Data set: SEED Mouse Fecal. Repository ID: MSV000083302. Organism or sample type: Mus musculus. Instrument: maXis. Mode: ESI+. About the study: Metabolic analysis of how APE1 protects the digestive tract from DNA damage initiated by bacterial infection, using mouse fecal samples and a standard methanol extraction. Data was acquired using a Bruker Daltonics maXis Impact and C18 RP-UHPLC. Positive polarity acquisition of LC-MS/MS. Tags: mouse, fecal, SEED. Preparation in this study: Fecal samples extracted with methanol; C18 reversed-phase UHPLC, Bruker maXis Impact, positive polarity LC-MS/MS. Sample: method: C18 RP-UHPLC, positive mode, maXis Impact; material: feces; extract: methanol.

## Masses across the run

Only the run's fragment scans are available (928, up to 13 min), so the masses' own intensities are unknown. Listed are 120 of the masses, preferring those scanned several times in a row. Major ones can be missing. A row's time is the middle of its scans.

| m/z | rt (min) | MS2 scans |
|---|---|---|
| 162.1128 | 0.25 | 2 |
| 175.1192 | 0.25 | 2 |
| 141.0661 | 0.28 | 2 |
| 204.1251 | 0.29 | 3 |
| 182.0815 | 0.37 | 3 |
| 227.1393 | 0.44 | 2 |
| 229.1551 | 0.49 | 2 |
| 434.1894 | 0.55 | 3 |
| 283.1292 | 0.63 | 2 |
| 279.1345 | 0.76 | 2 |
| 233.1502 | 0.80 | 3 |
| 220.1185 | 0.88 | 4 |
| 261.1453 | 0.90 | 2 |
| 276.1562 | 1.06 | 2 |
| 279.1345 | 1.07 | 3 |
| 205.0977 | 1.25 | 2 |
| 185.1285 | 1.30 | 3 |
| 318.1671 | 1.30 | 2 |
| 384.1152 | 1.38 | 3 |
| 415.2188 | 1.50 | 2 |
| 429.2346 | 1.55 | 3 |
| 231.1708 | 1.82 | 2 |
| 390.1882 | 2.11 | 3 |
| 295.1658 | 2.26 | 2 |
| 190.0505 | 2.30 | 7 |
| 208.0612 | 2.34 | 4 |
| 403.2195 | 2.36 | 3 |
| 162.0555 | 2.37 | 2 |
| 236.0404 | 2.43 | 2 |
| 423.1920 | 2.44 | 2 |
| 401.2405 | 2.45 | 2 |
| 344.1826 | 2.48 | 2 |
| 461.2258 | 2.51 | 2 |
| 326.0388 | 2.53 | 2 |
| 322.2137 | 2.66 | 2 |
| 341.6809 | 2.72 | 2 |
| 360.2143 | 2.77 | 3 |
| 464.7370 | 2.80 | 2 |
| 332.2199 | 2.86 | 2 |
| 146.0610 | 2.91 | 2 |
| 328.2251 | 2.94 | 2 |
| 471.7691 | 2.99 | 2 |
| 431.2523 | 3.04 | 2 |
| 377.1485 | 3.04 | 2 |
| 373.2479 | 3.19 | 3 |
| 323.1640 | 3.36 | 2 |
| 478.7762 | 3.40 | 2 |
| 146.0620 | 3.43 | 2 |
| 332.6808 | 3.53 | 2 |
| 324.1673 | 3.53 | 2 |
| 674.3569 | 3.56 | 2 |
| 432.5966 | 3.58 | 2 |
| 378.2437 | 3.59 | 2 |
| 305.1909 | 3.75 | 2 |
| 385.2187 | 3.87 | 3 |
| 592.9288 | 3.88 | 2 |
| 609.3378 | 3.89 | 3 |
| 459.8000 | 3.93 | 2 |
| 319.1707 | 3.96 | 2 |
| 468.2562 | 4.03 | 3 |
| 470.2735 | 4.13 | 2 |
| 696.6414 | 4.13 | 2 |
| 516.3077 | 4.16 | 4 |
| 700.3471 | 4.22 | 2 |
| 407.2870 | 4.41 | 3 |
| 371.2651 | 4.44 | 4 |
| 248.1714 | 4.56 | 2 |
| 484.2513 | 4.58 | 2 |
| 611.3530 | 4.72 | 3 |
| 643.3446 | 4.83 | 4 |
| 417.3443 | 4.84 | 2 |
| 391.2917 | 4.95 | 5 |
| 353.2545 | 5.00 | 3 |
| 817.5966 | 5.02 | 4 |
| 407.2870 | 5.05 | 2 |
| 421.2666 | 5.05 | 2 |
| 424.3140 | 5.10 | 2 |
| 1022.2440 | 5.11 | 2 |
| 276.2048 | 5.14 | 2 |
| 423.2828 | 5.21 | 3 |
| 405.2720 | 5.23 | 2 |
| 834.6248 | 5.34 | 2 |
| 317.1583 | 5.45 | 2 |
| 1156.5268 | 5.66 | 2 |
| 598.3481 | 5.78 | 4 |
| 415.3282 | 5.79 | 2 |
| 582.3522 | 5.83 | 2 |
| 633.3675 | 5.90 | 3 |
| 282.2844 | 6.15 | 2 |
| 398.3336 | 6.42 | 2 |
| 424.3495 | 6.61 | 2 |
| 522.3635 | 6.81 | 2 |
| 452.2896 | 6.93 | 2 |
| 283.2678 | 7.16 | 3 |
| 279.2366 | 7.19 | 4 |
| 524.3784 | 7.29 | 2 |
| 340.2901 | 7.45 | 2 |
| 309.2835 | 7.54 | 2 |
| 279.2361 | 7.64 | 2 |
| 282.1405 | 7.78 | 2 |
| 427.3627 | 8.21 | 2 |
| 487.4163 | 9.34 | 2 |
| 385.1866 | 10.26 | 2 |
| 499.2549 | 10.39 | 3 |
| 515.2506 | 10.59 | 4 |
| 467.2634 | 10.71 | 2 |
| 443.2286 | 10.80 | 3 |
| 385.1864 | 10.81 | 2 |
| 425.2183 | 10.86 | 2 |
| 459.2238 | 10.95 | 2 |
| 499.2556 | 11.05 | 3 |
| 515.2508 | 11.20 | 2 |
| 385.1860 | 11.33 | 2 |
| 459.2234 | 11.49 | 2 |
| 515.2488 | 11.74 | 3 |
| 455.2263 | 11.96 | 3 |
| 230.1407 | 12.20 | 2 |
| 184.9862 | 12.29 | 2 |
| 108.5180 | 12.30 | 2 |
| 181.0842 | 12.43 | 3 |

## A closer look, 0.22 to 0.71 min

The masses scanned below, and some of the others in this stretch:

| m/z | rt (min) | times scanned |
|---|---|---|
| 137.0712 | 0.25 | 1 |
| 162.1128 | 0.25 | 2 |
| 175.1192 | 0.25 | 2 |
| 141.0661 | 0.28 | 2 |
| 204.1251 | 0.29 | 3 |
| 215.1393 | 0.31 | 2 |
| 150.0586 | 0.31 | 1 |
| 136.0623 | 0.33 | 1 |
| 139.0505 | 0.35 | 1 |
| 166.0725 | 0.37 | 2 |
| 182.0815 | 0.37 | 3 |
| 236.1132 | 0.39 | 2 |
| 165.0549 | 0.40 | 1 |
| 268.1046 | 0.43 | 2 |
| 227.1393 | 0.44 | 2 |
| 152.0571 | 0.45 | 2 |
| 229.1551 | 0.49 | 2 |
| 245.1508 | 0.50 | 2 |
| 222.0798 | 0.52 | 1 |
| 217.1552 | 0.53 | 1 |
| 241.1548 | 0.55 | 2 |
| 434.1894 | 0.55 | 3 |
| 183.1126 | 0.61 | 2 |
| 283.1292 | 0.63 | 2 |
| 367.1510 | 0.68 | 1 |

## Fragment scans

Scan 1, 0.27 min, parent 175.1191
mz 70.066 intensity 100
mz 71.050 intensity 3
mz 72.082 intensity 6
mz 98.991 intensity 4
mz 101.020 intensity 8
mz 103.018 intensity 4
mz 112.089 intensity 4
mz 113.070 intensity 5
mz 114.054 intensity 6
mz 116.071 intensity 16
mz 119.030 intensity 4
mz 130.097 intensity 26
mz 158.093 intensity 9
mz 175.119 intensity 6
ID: [M+H]+ of C6H14N4O2, probably Arginine, NC(N)=NCCCC(N)C(=O)O. (p = 0.81).
Annotated peaks:
  m/z 70.066 C4H8N+
  m/z 72.082 C4H10N+
  m/z 113.070 C5H9N2O+ (CH6N2O lost)
  m/z 116.071 C5H10NO2+ from *CCCC(N)C(=O)O
  m/z 130.097 C5H12N3O+ (CH3NO lost)
  m/z 158.093 C6H12N3O2+ (NH3 lost)
  m/z 175.119 C6H15N4O2+ precursor
Candidates for C6H14N4O2 [M+H]+, with the chance of each:
  Arginine, NC(N)=NCCCC(N)C(=O)O (0.81)
  other (0.19)

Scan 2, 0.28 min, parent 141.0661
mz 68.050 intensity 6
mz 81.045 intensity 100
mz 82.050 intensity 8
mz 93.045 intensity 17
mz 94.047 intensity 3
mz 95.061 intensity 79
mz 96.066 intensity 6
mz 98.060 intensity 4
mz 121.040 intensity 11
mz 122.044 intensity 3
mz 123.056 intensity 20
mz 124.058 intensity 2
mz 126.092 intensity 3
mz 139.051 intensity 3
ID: [M+H]+ of C6H8N2O2; best candidate, uncertain: imidazole propionate, O=C(O)CCc1c[nH]cn1. (p = 0.69).
Annotated peaks:
  m/z 68.050 C4H6N+ (C2H3NO2 lost)
  m/z 81.045 C4H5N2+ (C2H4O2 lost)
  m/z 93.045 C5H5N2+ (CH4O2 lost)
  m/z 95.061 C5H7N2+ (CH2O2 lost)
  m/z 98.060 C5H8NO+ (HNCO lost)
  m/z 123.056 C6H7N2O+ (H2O lost)
Candidates for C6H8N2O2 [M+H]+, with the chance of each:
  imidazole propionate, O=C(O)CCc1c[nH]cn1 (0.69)
  other (0.31)

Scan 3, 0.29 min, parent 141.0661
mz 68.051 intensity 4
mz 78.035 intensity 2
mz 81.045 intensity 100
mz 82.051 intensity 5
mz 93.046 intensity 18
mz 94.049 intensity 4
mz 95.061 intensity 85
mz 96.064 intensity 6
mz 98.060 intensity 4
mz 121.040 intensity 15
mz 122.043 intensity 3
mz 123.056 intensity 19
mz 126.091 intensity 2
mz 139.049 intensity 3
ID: [M+H]+ of C6H8N2O2; best candidate, uncertain: imidazole propionate, O=C(O)CCc1c[nH]cn1. (p = 0.69). Likely class: Azoles.
Annotated peaks:
  m/z 81.045 C4H5N2+ (C2H4O2 lost)
  m/z 93.046 C5H5N2+ (CH4O2 lost)
  m/z 95.061 C5H7N2+ (CH2O2 lost)
  m/z 123.056 C6H7N2O+ (H2O lost)
Candidates for C6H8N2O2 [M+H]+, with the chance of each:
  imidazole propionate, O=C(O)CCc1c[nH]cn1 (0.69)
  other (0.31)

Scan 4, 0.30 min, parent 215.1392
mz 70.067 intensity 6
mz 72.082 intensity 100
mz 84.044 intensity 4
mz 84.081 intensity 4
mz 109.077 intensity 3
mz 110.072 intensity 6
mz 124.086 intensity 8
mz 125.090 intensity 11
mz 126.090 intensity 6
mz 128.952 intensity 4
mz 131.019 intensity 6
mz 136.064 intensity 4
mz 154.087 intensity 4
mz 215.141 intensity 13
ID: Best ion formula, uncertain: C10H19N2O3+. (p = 0.54).
Annotated peaks:
  m/z 70.067 C4H8N+
  m/z 72.082 C4H10N+
  m/z 84.081 C5H10N+
  m/z 215.141 C10H19N2O3+ precursor

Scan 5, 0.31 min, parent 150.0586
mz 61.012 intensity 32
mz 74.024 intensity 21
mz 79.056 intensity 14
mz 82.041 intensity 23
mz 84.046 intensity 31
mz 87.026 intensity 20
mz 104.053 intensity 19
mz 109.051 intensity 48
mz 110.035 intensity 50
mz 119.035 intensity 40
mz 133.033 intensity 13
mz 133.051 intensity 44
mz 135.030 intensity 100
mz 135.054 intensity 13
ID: Best ion formula, uncertain: C5H12NO2S+.

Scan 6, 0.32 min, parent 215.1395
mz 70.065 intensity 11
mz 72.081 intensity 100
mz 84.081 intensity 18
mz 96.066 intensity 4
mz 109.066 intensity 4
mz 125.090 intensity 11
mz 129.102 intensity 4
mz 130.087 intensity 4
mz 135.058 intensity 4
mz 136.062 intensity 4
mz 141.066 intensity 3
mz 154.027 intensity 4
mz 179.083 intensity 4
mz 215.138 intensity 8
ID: Likely formula C10H18N2O3 ([M+H]+, ion C10H19N2O3+). (p = 0.81). Likely class: Carboxylic acids and derivatives.
Annotated peaks:
  m/z 70.065 C4H8N+
  m/z 72.081 C4H10N+
  m/z 84.081 C5H10N+
  m/z 109.066 C7H9O+
  m/z 130.087 C6H12NO2+ (C4H7NO lost)
  m/z 215.138 C10H19N2O3+ precursor

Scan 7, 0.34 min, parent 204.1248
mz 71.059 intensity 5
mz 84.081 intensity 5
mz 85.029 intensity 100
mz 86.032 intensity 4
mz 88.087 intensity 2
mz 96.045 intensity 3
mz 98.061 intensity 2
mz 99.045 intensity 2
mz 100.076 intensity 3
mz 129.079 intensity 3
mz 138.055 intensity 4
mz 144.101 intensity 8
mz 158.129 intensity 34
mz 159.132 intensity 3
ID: Best ion formula, uncertain: C9H18NO4+. (p = 0.90).
Annotated peaks:
  m/z 84.081 C5H10N+
  m/z 85.029 C4H5O2+
  m/z 138.055 C7H8NO2+
  m/z 144.101 C7H14NO2+ (C2H4O2 lost)

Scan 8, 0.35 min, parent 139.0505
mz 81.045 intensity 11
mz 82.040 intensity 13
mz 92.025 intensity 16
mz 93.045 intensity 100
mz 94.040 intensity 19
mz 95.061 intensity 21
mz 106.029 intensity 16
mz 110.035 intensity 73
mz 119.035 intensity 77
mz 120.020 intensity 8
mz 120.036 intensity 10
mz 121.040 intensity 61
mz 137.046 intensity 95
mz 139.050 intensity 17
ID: [M+H]+ of C6H6N2O2, probably Urocanic acid, O=C(O)C=Cc1cnc[nH]1.

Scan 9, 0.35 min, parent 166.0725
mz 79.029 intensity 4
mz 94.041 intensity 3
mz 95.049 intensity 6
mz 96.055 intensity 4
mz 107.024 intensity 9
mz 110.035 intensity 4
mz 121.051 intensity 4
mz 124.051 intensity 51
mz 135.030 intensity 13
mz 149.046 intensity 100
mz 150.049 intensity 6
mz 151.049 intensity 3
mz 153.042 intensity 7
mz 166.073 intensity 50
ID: The ion is C6H8N5O+. (p = 1.00).
Annotated peaks:
  m/z 79.029 C4H3N2+ (C2H5N3O lost)
  m/z 107.024 C5H3N2O+ (CH5N3 lost)
  m/z 110.035 C4H4N3O+ (C2H4N2 lost)
  m/z 124.051 C5H6N3O+ (CH2N2 lost)
  m/z 135.030 C5H3N4O+ (CH5N lost)
  m/z 149.046 C6H5N4O+ (NH3 lost)
  m/z 166.073 C6H8N5O+ precursor

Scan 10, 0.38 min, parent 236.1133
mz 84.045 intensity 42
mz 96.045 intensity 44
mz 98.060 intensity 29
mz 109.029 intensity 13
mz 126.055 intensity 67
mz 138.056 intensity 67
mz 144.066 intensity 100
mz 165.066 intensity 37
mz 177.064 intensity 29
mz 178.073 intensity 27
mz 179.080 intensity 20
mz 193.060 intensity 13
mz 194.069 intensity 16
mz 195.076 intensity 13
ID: [M+H]+ of C9H17NO6; best candidate, uncertain: Methyl 2-acetamido-2-deoxy-glucopyranoside, COC1OC(CO)C(O)C(O)C1NC(C)=O. (p = 0.51).
Annotated peaks:
  m/z 84.045 C4H6NO+
  m/z 96.045 C5H6NO+
  m/z 98.060 C5H8NO+
  m/z 109.029 C6H5O2+
  m/z 126.055 C6H8NO2+
  m/z 138.056 C7H8NO2+
  m/z 144.066 C6H10NO3+ (C3H8O3 lost)
  m/z 178.073 C6H12NO5+ (C3H6O lost)
  m/z 194.069 C6H12NO6+ (C3H6 lost)
Candidates for C9H17NO6 [M+H]+, with the chance of each:
  Methyl 2-acetamido-2-deoxy-glucopyranoside, COC1OC(CO)C(O)C(O)C1NC(C)=O (0.51)
  COC1C(O)C(CO)OC(O)C1NC(C)=O (0.12)
  other (0.37)

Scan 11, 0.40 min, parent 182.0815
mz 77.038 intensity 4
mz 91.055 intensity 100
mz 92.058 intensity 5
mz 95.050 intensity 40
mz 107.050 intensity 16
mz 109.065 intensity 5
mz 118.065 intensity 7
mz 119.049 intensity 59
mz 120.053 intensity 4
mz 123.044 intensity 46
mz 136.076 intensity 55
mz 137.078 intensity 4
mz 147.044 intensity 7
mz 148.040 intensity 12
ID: C9H11NO3, seen as [M+H]+. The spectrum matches Tyrosine, NC(Cc1ccc(O)cc1)C(=O)O (MSI level 2).
Annotated peaks:
  m/z 77.038 C6H5+ phenyl
  m/z 91.055 C7H7+ benzyl/tropylium
  m/z 95.050 C6H7O+ from *c1ccc(O)cc1
  m/z 107.050 C7H7O+ hydroxybenzyl
  m/z 109.065 C7H9O+ from *Cc1ccc(O)cc1
  m/z 118.065 C8H8N+ (CH2O2 + H2O lost)
  m/z 119.049 C8H7O+ (CH5NO2 lost)
  m/z 123.044 C7H7O2+ (C2H5NO lost)
  m/z 136.076 C8H10NO+ tyrosine immonium
  m/z 147.044 C9H7O2+ (H2O + NH3 lost)

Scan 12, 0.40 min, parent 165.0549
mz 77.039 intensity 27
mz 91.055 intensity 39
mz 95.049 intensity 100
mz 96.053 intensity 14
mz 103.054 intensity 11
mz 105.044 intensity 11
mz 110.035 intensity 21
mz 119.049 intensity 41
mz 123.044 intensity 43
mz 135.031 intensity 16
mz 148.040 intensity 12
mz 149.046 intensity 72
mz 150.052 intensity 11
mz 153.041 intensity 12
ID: Best ion formula, uncertain: C9H9O3+. (p = 0.78).
Annotated peaks:
  m/z 77.039 C6H5+ (C3H4O3 lost)
  m/z 91.055 C7H7+ (C2H2O3 lost)
  m/z 95.049 C6H7O+ (C3H2O2 lost)
  m/z 103.054 C8H7+ (CH2O3 lost)
  m/z 119.049 C8H7O+ (CH2O2 lost)
  m/z 123.044 C7H7O2+ (C2H2O lost)

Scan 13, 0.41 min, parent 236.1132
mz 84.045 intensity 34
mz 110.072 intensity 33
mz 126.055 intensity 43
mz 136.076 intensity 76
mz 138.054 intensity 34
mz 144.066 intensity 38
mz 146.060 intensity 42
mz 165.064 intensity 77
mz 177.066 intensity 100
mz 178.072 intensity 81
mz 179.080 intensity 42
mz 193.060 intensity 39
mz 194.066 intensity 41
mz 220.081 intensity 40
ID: [M+H]+ of C9H17NO6; a weak lead is Methyl 2-acetamido-2-deoxy-glucopyranoside, COC1OC(CO)C(O)C(O)C1NC(C)=O or something close to it. (p = 0.70). Likely class: Organooxygen compounds. This scan alone may not settle the call.
Annotated peaks:
  m/z 84.045 C4H6NO+
  m/z 126.055 C6H8NO2+
  m/z 136.076 C8H10NO+
  m/z 138.054 C7H8NO2+
  m/z 144.066 C6H10NO3+ (C3H8O3 lost)
  m/z 146.060 C9H8NO+
  m/z 178.072 C6H12NO5+ (C3H6O lost)
  m/z 194.066 C6H12NO6+ (C3H6 lost)
  m/z 220.081 C8H14NO6+ (CH4 lost)
Candidates for C9H17NO6 [M+H]+, with the chance of each:
  Methyl 2-acetamido-2-deoxy-glucopyranoside, COC1OC(CO)C(O)C(O)C1NC(C)=O (0.48)
  COC1C(O)C(CO)OC(O)C1NC(C)=O (0.10)
  other (0.42)

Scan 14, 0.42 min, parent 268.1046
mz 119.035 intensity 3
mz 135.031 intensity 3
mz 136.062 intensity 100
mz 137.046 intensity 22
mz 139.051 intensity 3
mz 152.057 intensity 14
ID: [M+H]+ of C10H13N5O4, probably Adenosine, Nc1ncnc2c1ncn2C1OC(CO)C(O)C1O. (p = 0.85).
Annotated peaks:
  m/z 136.062 C5H6N5+ protonated adenine
  m/z 137.046 C5H5N4O+
  m/z 152.057 C5H6N5O+
Candidates for C10H13N5O4 [M+H]+, with the chance of each:
  Adenosine, Nc1ncnc2c1ncn2C1OC(CO)C(O)C1O (0.85)
  other (0.15)

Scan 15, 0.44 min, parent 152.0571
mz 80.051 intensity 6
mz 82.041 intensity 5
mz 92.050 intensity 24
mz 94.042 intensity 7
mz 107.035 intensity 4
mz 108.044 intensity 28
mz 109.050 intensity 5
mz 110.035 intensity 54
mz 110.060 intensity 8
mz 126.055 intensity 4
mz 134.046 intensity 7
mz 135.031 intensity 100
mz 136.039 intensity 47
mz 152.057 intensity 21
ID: The ion is C5H6N5O+. This scan alone may not settle the call. (p = 0.98).
Annotated peaks:
  m/z 82.041 C3H4N3+ (C2H2N2O lost)
  m/z 94.042 C4H4N3+ (CH2N2O lost)
  m/z 110.035 C4H4N3O+ (CH2N2 lost)
  m/z 134.046 C5H4N5+ (H2O lost)
  m/z 135.031 C5H3N4O+ (NH3 lost)
  m/z 152.057 C5H6N5O+ precursor

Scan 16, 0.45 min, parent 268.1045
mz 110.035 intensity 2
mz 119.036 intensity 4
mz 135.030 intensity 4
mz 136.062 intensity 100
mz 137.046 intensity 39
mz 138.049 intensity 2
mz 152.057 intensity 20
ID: [M+H]+ of C10H13N5O4; best candidate, uncertain: Adenosine, Nc1ncnc2c1ncn2C1OC(CO)C(O)C1O. (p = 0.65).
Annotated peaks:
  m/z 136.062 C5H6N5+
  m/z 137.046 C5H5N4O+
  m/z 152.057 C5H6N5O+
Candidates for C10H13N5O4 [M+H]+, with the chance of each:
  Adenosine, Nc1ncnc2c1ncn2C1OC(CO)C(O)C1O (0.65)
  2'-Deoxyguanosine, N=c1nc(O)c2ncn(C3CC(O)C(CO)O3)c2[nH]1 (0.03)
  other (0.32)

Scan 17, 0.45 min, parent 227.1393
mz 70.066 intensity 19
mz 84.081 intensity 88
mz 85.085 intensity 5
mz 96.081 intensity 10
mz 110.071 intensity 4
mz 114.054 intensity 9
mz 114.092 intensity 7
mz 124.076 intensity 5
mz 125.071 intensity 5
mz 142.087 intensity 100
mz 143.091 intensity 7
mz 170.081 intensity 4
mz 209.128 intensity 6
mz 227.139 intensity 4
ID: Likely formula C11H18N2O3 ([M+H]+, ion C11H19N2O3+). (p = 0.88). Likely class: Carboxylic acids and derivatives.
Annotated peaks:
  m/z 70.066 C4H8N+
  m/z 84.081 C5H10N+
  m/z 96.081 C6H10N+
  m/z 114.054 C5H8NO2+
  m/z 114.092 C6H12NO+
  m/z 124.076 C7H10NO+
  m/z 125.071 C6H9N2O+
  m/z 142.087 C7H12NO2+ (C4H7NO lost)
  m/z 209.128 C11H17N2O2+ (H2O lost)
  m/z 227.139 C11H19N2O3+ precursor

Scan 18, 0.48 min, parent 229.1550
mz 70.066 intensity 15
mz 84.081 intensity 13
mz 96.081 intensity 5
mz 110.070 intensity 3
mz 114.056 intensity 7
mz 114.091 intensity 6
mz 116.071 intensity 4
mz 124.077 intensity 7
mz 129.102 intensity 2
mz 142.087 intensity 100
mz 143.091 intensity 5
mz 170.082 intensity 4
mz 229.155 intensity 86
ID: [M]+ of C11H21N2O3; best candidate, uncertain: Tmap, CC(C(=O)N1CCCC1C(=O)[O-])[N+](C)(C)C. (p = 0.67).
Annotated peaks:
  m/z 70.066 C4H8N+
  m/z 84.081 C5H10N+
  m/z 96.081 C6H10N+
  m/z 114.056 C5H8NO2+
  m/z 114.091 C6H12NO+
  m/z 124.077 C7H10NO+
  m/z 142.087 C7H12NO2+ (C4H9NO lost)
  m/z 170.082 C8H12NO3+ (C3H9N lost)
  m/z 229.155 C11H21N2O3+ precursor
Candidates, with the chance of each:
  Tmap, CC(C(=O)N1CCCC1C(=O)[O-])[N+](C)(C)C as [M]+ (0.67)
  C[N+](C)(C)CCC(=O)N1CCCC1C(=O)O as [M]+ (in silico) (0.03)
  other (0.30)

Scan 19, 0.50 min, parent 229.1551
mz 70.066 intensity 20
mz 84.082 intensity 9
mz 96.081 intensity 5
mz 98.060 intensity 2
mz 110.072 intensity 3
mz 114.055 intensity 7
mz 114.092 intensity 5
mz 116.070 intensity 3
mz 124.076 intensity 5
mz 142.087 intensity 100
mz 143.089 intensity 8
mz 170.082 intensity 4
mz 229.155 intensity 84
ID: [M]+ of C11H21N2O3; best candidate, uncertain: Tmap, CC(C(=O)N1CCCC1C(=O)[O-])[N+](C)(C)C. (p = 0.67).
Annotated peaks:
  m/z 70.066 C4H8N+
  m/z 84.082 C5H10N+
  m/z 96.081 C6H10N+
  m/z 114.055 C5H8NO2+
  m/z 114.092 C6H12NO+
  m/z 124.076 C7H10NO+
  m/z 142.087 C7H12NO2+ (C4H9NO lost)
  m/z 170.082 C8H12NO3+ (C3H9N lost)
  m/z 229.155 C11H21N2O3+ precursor
Candidates, with the chance of each:
  Tmap, CC(C(=O)N1CCCC1C(=O)[O-])[N+](C)(C)C as [M]+ (0.67)
  C[N+](C)(C)CCC(=O)N1CCCC1C(=O)O as [M]+ (in silico) (0.03)
  other (0.30)

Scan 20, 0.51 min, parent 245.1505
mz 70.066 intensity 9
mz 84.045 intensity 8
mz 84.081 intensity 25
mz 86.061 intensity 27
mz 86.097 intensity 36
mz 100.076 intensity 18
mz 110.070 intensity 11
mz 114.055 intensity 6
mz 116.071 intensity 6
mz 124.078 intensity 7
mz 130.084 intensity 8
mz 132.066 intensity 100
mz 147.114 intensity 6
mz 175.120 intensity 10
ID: Best ion formula, uncertain: C11H21N2O4+. (p = 0.54).
Annotated peaks:
  m/z 70.066 C4H8N+
  m/z 84.045 C4H6NO+
  m/z 84.081 C5H10N+
  m/z 86.061 C4H8NO+
  m/z 86.097 C5H12N+
  m/z 100.076 C5H10NO+
  m/z 114.055 C5H8NO2+
  m/z 116.071 C5H10NO2+
  m/z 124.078 C7H10NO+
  m/z 132.066 C5H10NO3+
  m/z 147.114 C6H15N2O2+ (C5H6O2 lost)
Candidates for C11H20N2O4 [M+H]+, with the chance of each:
  isoleucyl-hydroxyproline, CCC(C)C(N)C(=O)N1CC(O)CC1C(=O)O (0.16)
  CC(C)CC(N)C(=O)N1CC(O)CC1C(=O)O (0.15)
  other (0.69)

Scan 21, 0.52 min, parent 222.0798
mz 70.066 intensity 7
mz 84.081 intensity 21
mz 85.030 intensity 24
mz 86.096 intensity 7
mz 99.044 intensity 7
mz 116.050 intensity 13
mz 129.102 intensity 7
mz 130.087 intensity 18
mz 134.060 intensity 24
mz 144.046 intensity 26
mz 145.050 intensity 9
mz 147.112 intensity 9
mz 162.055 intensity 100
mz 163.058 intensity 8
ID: Best ion formula, uncertain: C8H16NO4S+. This scan alone may not settle the call.

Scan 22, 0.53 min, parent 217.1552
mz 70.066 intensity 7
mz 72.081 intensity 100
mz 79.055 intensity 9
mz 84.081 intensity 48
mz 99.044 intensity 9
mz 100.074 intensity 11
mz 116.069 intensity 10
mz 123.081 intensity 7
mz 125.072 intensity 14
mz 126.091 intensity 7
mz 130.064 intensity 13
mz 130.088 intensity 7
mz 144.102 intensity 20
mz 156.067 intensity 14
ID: Likely formula C10H20N2O3 ([M+H]+, ion C10H21N2O3+). (p = 0.86).
Annotated peaks:
  m/z 70.066 C4H8N+
  m/z 72.081 C4H10N+
  m/z 79.055 C6H7+
  m/z 84.081 C5H10N+
  m/z 99.044 C5H7O2+
  m/z 100.074 C5H10NO+
  m/z 116.069 C5H10NO2+
  m/z 123.081 C8H11O+
  m/z 126.091 C7H12NO+ (C3H9NO2 lost)
  m/z 130.088 C6H12NO2+ (C4H9NO lost)
  m/z 144.102 C7H14NO2+ (C3H7NO lost)

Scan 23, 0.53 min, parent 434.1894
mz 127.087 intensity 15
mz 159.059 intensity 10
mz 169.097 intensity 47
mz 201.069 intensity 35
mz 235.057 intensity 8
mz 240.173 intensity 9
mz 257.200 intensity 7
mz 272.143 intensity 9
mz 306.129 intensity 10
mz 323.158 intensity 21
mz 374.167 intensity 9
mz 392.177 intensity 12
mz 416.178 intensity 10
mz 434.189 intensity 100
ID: Likely formula C17H31N5O4S2 ([M+H]+, ion C17H32N5O4S2+). (p = 0.84).
Annotated peaks:
  m/z 127.087 C6H11N2O+
  m/z 159.059 C6H11N2OS+
  m/z 169.097 C8H13N2O2+
  m/z 240.173 C12H22N3O2+
  m/z 257.200 C12H25N4O2+
  m/z 374.167 C15H28N5O2S2+ (C2H4O2 lost)
  m/z 392.177 C15H30N5O3S2+ (C2H2O lost)
  m/z 416.178 C17H30N5O3S2+ (H2O lost)
  m/z 434.189 C17H32N5O4S2+ precursor

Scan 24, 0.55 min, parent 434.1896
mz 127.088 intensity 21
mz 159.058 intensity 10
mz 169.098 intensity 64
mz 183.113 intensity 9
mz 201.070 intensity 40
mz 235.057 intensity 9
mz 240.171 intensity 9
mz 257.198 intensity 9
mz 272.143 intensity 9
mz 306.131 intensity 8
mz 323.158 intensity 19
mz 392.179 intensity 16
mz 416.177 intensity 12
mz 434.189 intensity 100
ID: Likely formula C17H31N5O4S2 ([M+H]+, ion C17H32N5O4S2+). (p = 0.85).
Annotated peaks:
  m/z 127.088 C6H11N2O+
  m/z 169.098 C8H13N2O2+
  m/z 183.113 C9H15N2O2+
  m/z 240.171 C12H22N3O2+
  m/z 257.198 C12H25N4O2+
  m/z 392.179 C15H30N5O3S2+ (C2H2O lost)
  m/z 416.177 C17H30N5O3S2+ (H2O lost)
  m/z 434.189 C17H32N5O4S2+ precursor

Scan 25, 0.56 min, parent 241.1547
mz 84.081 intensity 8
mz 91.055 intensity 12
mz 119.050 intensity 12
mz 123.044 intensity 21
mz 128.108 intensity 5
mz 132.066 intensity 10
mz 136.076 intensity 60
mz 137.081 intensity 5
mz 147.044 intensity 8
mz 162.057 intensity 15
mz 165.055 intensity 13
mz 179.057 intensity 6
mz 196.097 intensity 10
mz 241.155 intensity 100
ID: The ion is C12H21N2O3+. (p = 0.98).
Annotated peaks:
  m/z 84.081 C5H10N+
  m/z 91.055 C7H7+
  m/z 119.050 C8H7O+
  m/z 123.044 C7H7O2+
  m/z 128.108 C7H14NO+
  m/z 132.066 C5H10NO3+
  m/z 136.076 C8H10NO+
  m/z 196.097 C10H14NO3+ (C2H7N lost)
  m/z 241.155 C12H21N2O3+ precursor

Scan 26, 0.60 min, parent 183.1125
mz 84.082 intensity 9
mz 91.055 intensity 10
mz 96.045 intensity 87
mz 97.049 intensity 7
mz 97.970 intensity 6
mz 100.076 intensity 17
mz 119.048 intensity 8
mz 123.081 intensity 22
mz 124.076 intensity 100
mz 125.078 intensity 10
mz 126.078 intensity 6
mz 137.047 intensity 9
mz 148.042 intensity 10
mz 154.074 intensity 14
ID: Best ion formula, uncertain: C9H15N2O2+. This ion alone may not settle the call. (p = 0.70).
Annotated peaks:
  m/z 84.082 C5H10N+ (C4H5NO2 lost)
  m/z 91.055 C7H7+ (C2H8N2O2 lost)
  m/z 96.045 C5H6NO+ (C4H9NO lost)
  m/z 100.076 C5H10NO+ (C4H5NO lost)
  m/z 119.048 C8H7O+
  m/z 123.081 C8H11O+ (CH4N2O lost)
  m/z 124.076 C7H10NO+ (C2H5NO lost)

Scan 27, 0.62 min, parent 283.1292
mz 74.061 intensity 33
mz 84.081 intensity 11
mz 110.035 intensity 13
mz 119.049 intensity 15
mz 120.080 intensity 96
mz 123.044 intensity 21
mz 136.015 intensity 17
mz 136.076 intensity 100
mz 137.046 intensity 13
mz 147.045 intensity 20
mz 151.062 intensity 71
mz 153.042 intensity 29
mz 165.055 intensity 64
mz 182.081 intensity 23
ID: Likely formula C13H18N2O5 ([M+H]+, ion C13H19N2O5+). (p = 0.89). Likely class: Carboxylic acids and derivatives.
Annotated peaks:
  m/z 74.061 C3H8NO+
  m/z 84.081 C5H10N+
  m/z 119.049 C8H7O+
  m/z 120.080 C8H10N+
  m/z 123.044 C7H7O2+
  m/z 136.076 C8H10NO+
  m/z 137.046 C4H9O5+
  m/z 147.045 C9H7O2+
  m/z 151.062 C5H11O5+
  m/z 165.055 C9H9O3+
  m/z 182.081 C9H12NO3+
Candidates for C13H18N2O5 [M+H]+, with the chance of each:
  Thr-Tyr, CC(O)C(N)C(=O)NC(Cc1ccc(O)cc1)C(=O)O (0.47)
  CC(OC(=O)C(N)Cc1ccc(O)cc1)C(N)C(=O)O (0.03)
  other (0.50)

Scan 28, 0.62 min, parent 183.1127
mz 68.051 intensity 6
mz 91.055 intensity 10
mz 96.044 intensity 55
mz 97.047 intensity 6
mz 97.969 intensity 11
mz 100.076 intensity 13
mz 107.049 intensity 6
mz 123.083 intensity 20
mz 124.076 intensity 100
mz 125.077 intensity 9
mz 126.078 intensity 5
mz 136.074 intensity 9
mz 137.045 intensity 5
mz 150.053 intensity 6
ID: Best ion formula, uncertain: C9H15N2O2+. This ion alone may not settle the call. (p = 0.72).
Annotated peaks:
  m/z 68.051 C4H6N+
  m/z 91.055 C7H7+ (C2H8N2O2 lost)
  m/z 96.044 C5H6NO+ (C4H9NO lost)
  m/z 100.076 C5H10NO+ (C4H5NO lost)
  m/z 107.049 C7H7O+ (C2H8N2O lost)
  m/z 124.076 C7H10NO+ (C2H5NO lost)

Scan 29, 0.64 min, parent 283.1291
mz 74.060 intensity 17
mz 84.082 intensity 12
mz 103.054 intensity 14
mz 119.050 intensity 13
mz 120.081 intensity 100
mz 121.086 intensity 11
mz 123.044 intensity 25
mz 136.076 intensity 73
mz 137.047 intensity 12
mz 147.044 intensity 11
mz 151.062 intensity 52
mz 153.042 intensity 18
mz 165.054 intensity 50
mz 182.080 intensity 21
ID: Likely formula C13H18N2O5 ([M+H]+, ion C13H19N2O5+). (p = 0.89). Likely class: Carboxylic acids and derivatives.
Annotated peaks:
  m/z 74.060 C3H8NO+
  m/z 84.082 C5H10N+
  m/z 103.054 C8H7+
  m/z 119.050 C8H7O+
  m/z 120.081 C8H10N+
  m/z 123.044 C7H7O2+
  m/z 136.076 C8H10NO+
  m/z 147.044 C9H7O2+
  m/z 151.062 C5H11O5+
  m/z 165.054 C9H9O3+
  m/z 182.080 C9H12NO3+
Candidates for C13H18N2O5 [M+H]+, with the chance of each:
  Thr-Tyr, CC(O)C(N)C(=O)NC(Cc1ccc(O)cc1)C(=O)O (0.47)
  CC(OC(=O)C(N)Cc1ccc(O)cc1)C(N)C(=O)O (0.03)
  other (0.50)

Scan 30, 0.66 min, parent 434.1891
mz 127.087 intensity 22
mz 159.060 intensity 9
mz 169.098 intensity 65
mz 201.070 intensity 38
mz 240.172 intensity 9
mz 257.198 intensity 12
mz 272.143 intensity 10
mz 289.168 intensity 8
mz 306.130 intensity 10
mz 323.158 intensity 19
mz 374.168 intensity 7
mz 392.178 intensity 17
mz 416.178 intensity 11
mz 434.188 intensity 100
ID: Likely formula C17H31N5O4S2 ([M+H]+, ion C17H32N5O4S2+). (p = 0.85).
Annotated peaks:
  m/z 127.087 C6H11N2O+
  m/z 159.060 C6H11N2OS+
  m/z 169.098 C8H13N2O2+
  m/z 240.172 C12H22N3O2+
  m/z 374.168 C15H28N5O2S2+ (C2H4O2 lost)
  m/z 392.178 C15H30N5O3S2+ (C2H2O lost)
  m/z 416.178 C17H30N5O3S2+ (H2O lost)
  m/z 434.188 C17H32N5O4S2+ precursor

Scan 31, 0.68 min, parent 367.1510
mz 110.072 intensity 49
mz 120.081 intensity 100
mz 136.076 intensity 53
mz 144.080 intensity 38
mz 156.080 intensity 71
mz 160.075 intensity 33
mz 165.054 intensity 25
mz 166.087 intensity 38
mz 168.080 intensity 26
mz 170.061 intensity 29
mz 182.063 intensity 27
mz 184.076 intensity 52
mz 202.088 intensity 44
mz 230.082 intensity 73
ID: Possibly a dimer of the ion at 184.076. Formula candidates: C17H23N2O7+ 0.20.

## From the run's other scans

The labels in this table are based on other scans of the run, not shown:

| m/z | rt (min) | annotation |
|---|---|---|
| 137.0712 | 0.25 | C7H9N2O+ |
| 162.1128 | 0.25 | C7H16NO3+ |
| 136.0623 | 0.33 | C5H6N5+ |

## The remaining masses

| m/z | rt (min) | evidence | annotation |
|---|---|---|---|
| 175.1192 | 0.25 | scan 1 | likely Arginine, C6H14N4O2 [M+H]+ |
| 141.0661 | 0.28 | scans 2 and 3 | tentatively imidazole propionate, C6H8N2O2 [M+H]+ |
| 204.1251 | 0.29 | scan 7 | tentatively C9H18NO4+ |
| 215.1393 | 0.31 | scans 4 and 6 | probably C10H18N2O3 [M+H]+ |
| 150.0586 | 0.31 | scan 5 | tentatively C5H12NO2S+ |
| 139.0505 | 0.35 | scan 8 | likely Urocanic acid, C6H6N2O2 [M+H]+ |
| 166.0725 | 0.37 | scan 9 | C6H8N5O+ |
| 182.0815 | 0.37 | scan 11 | putatively Tyrosine, C9H11NO3 [M+H]+ |
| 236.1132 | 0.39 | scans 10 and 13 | tentatively Methyl 2-acetamido-2-deoxy-glucopyranoside, C9H17NO6 [M+H]+ |
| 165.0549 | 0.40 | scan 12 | tentatively C9H9O3+ |
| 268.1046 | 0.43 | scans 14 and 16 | likely Adenosine, C10H13N5O4 [M+H]+ |
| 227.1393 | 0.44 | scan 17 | probably C11H18N2O3 [M+H]+ |
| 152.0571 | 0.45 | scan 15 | probably C5H6N5O+ |
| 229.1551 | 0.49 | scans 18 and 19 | tentatively Tmap, C11H21N2O3 [M]+ |
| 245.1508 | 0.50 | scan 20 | tentatively C11H21N2O4+ |
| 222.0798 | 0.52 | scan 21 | tentatively C8H16NO4S+ |
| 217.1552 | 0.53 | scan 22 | probably C10H20N2O3 [M+H]+ |
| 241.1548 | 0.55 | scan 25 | C12H21N2O3+ |
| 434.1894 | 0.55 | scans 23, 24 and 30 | probably C17H31N5O4S2 [M+H]+ |
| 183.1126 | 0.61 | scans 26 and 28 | tentatively C9H15N2O2+ |
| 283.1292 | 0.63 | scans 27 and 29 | probably C13H18N2O5 [M+H]+ |
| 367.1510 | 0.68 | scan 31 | unknown |